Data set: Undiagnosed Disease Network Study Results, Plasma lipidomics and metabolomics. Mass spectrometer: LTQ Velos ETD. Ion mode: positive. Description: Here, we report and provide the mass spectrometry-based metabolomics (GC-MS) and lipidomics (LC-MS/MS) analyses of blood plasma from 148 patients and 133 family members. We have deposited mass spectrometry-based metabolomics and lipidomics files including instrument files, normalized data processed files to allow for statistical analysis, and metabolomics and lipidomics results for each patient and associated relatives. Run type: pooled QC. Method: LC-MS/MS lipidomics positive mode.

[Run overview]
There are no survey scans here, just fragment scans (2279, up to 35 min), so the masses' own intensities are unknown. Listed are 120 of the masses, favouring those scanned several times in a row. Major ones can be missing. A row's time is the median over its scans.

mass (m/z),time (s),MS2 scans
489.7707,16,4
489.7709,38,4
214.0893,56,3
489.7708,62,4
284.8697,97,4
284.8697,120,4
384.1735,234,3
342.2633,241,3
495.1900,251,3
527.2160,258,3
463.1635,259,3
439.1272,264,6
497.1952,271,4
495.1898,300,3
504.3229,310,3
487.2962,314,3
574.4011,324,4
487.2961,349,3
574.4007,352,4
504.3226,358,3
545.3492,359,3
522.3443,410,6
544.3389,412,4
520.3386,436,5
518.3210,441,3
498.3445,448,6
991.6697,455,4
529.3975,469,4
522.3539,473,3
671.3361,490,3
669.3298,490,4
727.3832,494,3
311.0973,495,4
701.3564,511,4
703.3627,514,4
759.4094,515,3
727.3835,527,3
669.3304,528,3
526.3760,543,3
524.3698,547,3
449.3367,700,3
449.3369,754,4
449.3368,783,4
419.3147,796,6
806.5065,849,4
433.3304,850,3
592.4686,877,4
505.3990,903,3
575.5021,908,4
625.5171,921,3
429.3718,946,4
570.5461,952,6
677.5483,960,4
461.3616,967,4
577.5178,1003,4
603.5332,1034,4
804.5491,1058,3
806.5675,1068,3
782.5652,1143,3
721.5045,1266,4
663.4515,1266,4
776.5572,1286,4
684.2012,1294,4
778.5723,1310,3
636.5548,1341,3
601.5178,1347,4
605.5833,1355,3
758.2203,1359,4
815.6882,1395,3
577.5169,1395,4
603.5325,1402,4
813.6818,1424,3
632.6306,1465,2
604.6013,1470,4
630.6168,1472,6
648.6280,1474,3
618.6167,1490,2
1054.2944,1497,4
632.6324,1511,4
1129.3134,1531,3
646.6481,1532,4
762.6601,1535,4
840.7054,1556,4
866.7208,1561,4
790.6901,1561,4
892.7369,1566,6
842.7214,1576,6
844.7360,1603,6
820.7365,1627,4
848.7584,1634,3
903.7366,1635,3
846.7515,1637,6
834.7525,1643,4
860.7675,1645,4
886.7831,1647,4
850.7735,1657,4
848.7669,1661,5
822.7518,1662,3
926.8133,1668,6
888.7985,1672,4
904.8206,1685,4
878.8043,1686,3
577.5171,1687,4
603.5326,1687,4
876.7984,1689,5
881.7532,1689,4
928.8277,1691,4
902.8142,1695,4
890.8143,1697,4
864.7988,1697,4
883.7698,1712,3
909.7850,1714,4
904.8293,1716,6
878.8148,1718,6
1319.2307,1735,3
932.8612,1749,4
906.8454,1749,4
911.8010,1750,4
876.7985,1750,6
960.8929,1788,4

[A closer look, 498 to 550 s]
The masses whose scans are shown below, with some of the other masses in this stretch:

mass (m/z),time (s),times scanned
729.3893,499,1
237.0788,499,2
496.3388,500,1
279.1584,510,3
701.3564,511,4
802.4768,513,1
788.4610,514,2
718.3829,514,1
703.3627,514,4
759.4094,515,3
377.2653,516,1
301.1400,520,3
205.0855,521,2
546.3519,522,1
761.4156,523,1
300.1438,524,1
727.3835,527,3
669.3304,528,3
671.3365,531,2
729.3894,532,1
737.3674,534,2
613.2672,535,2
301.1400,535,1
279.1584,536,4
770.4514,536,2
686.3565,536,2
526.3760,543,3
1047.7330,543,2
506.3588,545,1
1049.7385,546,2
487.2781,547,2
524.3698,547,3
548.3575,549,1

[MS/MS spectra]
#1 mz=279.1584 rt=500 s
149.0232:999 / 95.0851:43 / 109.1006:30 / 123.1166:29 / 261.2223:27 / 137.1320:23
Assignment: Tentatively Dibutyl phthalate, CCCCOC(=O)c1ccccc1C(=O)OCCCC or a related isomer (C16H22O4, [M+H]+). (p = 0.52). Class: Benzene and substituted derivatives.
Peak formulas, by exact mass: 95.0851: C7H11+; 149.0232: C8H5O3+

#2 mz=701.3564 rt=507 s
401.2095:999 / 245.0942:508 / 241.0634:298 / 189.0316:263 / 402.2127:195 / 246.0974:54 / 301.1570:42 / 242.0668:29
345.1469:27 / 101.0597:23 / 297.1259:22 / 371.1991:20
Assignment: Ion formula probably C35H59O10P2+. (p = 0.75).
Peak formulas, by exact mass: 189.0316: C7H10O4P+; 245.0942: C11H18O4P+; 301.1570: C15H26O4P+; 401.2095: C20H34O6P+

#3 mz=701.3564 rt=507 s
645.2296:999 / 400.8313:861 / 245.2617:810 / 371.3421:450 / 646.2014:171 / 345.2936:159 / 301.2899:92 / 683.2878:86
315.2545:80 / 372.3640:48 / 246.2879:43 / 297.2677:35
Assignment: Ion formula probably C35H59O10P2+. A better scan would help confirm this. Much of the strong signal is not assigned to this ion.

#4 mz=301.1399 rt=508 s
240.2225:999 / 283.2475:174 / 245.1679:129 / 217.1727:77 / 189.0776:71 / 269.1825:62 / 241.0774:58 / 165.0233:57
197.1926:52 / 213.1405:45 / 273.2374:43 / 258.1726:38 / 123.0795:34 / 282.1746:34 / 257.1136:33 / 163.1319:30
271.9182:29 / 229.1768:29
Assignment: Ion formula probably C16H22NaO4+. A better scan would help confirm this.

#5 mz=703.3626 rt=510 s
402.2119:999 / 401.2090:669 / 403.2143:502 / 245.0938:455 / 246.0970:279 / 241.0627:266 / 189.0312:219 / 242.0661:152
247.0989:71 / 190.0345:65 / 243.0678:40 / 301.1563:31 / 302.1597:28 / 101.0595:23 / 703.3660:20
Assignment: Ion formula probably C35H59O10P2+. What was isolated is the M+2 isotope of that ion. (p = 0.69)

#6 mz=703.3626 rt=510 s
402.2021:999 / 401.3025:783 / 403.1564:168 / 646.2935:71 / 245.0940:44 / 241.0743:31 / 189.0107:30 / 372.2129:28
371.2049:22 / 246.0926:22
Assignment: Ion formula probably C35H59O10P2+. What was isolated is the M+2 isotope of that ion. (p = 0.70)

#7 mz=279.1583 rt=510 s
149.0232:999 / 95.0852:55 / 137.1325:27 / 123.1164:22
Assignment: Tentatively Dibutyl phthalate, CCCCOC(=O)c1ccccc1C(=O)OCCCC or a related isomer (C16H22O4, [M+H]+). (p = 0.52). Class: Benzene and substituted derivatives.
Peak formulas, by exact mass: 95.0852: C7H11+; 149.0232: C8H5O3+

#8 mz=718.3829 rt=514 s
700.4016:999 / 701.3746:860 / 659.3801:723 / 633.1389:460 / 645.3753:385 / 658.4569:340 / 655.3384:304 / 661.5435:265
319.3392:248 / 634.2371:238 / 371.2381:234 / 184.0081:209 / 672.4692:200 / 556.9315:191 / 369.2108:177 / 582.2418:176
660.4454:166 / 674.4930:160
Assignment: Ion formula probably C35H62NO10P2+. This ion alone may not settle the call.

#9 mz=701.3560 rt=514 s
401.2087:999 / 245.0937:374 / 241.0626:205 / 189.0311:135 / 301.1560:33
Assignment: Ion formula probably C35H59O10P2+. (p = 0.75).
Peak formulas, by exact mass: 189.0311: C7H10O4P+; 241.0626: C11H14O4P+; 245.0937: C11H18O4P+; 401.2087: C20H34O6P+

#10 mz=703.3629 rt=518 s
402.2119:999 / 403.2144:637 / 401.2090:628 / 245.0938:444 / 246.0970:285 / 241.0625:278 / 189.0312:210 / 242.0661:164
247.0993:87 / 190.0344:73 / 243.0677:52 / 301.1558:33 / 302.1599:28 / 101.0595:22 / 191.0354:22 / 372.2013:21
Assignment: Ion formula probably C35H59O10P2+. What was isolated is the M+2 isotope of that ion. (p = 0.70)

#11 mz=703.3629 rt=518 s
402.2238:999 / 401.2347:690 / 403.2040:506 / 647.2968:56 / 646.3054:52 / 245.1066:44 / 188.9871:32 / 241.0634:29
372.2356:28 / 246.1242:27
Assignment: Ion formula probably C35H59O10P2+. What was isolated is the M+2 isotope of that ion. (p = 0.69)

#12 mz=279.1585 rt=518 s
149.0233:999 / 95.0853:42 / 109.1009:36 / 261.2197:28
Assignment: Tentatively Dibutyl phthalate, CCCCOC(=O)c1ccccc1C(=O)OCCCC or a related isomer (C16H22O4, [M+H]+). (p = 0.52). Class: Benzene and substituted derivatives.
Peak formulas, by exact mass: 95.0853: C7H11+; 149.0233: C8H5O3+

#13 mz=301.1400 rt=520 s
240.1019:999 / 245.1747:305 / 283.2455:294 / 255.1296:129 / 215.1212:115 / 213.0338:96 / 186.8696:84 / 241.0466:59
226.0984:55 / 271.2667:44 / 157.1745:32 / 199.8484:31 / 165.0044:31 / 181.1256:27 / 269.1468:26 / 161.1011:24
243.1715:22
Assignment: Ion formula probably C16H22NaO4+. A better scan would help confirm this.

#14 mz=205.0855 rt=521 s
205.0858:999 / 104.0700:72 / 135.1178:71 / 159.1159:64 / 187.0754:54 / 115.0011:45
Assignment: Ion formula probably C12H13O3+. A better scan would help confirm this.

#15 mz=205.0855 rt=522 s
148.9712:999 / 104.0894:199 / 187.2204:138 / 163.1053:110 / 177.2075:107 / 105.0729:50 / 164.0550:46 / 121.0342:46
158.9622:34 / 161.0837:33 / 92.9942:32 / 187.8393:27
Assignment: Ion formula probably C12H13O3+. A better scan would help confirm this. Much of the strong signal is not assigned to this ion.

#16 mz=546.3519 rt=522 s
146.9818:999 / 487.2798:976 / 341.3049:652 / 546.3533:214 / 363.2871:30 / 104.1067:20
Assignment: Probably LPC 18:0, C26H54NO7P, as [M+Na]+. (p = 0.74).
Peak formulas, by exact mass: 146.9818: C2H5NaO4P+; 341.3049: C21H41O3+; 487.2798: C23H45NaO7P+; 546.3533: C26H54NNaO7P+ precursor

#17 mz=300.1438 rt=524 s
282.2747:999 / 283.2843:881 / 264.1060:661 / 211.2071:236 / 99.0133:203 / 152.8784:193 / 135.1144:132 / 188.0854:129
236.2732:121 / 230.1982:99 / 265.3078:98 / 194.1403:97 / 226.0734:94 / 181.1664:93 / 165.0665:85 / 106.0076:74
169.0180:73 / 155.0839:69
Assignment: Ion formula probably C15H18N5O2+. A better scan would help confirm this. Much of the strong signal is not assigned to this ion.

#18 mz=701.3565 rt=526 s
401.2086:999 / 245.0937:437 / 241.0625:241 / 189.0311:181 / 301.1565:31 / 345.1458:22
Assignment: Ion formula probably C35H59O10P2+. (p = 0.75).
Peak formulas, by exact mass: 189.0311: C7H10O4P+; 241.0625: C11H14O4P+; 245.0937: C11H18O4P+; 401.2086: C20H34O6P+

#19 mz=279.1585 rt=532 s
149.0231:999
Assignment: Tentatively Dibutyl phthalate, CCCCOC(=O)c1ccccc1C(=O)OCCCC or a related isomer (C16H22O4, [M+H]+). (p = 0.52). Class: Benzene and substituted derivatives.
Peak formulas, by exact mass: 149.0231: C8H5O3+

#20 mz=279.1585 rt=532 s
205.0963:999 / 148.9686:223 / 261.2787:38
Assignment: Ion formula C16H23O4+; adduct and structure open. A better scan would help confirm this. Much of the strong signal is not assigned to this ion.

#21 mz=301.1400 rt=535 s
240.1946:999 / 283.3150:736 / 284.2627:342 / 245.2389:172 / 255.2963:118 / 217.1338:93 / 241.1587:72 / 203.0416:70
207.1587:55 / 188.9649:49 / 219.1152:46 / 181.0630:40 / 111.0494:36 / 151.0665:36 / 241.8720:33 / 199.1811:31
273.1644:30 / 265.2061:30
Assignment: Ion formula probably C16H22NaO4+. A better scan would help confirm this.

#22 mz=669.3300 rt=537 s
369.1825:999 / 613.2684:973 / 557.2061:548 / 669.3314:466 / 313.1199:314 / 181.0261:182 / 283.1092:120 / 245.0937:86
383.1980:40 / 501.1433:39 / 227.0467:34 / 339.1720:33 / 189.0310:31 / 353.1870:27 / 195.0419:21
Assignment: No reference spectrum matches. Formula candidates: C41H46N2NaO5+, score 0.11. Losses from the precursor: C4H8 to 613.2684.

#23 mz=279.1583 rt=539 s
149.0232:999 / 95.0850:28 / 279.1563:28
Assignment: Tentatively Dibutyl phthalate, CCCCOC(=O)c1ccccc1C(=O)OCCCC or a related isomer (C16H22O4, [M+H]+). (p = 0.52). Class: Benzene and substituted derivatives.
Peak formulas, by exact mass: 149.0232: C8H5O3+; 279.1563: C16H23O4+ precursor

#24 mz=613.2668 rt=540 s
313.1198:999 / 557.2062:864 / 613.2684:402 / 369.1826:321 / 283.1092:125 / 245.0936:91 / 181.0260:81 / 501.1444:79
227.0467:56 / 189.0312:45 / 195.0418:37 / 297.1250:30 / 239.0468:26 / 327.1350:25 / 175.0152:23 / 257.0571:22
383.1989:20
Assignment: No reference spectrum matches. Formula candidates: C30H47O9P2+, score 0.22. Losses from the precursor: C4H8 to 557.2062.

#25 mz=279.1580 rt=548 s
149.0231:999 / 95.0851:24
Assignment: Tentatively Dibutyl phthalate, CCCCOC(=O)c1ccccc1C(=O)OCCCC or a related isomer (C16H22O4, [M+H]+). (p = 0.52). Class: Benzene and substituted derivatives.
Peak formulas, by exact mass: 149.0231: C8H5O3+

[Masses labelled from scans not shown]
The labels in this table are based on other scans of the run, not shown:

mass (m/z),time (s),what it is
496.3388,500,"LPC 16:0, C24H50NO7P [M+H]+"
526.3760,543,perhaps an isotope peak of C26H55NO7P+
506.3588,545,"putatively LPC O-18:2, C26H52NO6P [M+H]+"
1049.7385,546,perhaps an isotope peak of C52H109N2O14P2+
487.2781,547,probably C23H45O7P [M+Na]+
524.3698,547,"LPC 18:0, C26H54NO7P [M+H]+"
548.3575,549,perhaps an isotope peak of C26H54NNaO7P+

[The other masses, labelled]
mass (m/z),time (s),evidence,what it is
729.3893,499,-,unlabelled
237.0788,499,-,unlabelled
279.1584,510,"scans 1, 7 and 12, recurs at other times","tentatively Dibutyl phthalate or an isomer, C16H22O4 [M+H]+, usually a lab contaminant (perhaps background, or a peak's tail)"
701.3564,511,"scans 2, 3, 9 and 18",tentatively C35H59O10P2+
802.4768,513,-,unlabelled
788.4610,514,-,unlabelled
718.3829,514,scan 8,tentatively C35H62NO10P2+
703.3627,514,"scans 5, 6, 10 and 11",perhaps an isotope peak of C35H59O10P2+
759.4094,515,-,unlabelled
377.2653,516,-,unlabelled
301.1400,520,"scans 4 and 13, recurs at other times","tentatively C16H22NaO4+ (perhaps background, or a peak's tail)"
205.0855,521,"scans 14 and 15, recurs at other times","tentatively C12H13O3+ (perhaps background, or a peak's tail)"
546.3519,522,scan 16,"likely LPC 18:0, C26H54NO7P [M+Na]+"
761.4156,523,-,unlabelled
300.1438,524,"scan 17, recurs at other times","tentatively C15H18N5O2+ (the spectrum may be mixed) (perhaps background, or a peak's tail)"
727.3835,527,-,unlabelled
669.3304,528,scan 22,unlabelled
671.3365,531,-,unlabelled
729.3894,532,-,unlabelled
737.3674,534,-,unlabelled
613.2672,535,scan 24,unlabelled
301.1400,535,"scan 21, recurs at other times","tentatively C16H22NaO4+ (perhaps background, or a peak's tail)"
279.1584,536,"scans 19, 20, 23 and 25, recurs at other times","tentatively Dibutyl phthalate or an isomer, C16H22O4 [M+H]+, usually a lab contaminant (perhaps background, or a peak's tail)"
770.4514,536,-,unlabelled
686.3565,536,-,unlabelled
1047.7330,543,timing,probably [2M+H]+ of the molecule that gives 524.3698 (LPC 18:0)

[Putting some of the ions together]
- At 547 s, 2 masses probably come from one molecule, LPC 18:0 (C26H54NO7P): 524.3698 [M+H]+ and 1047.7330 [2M+H]+.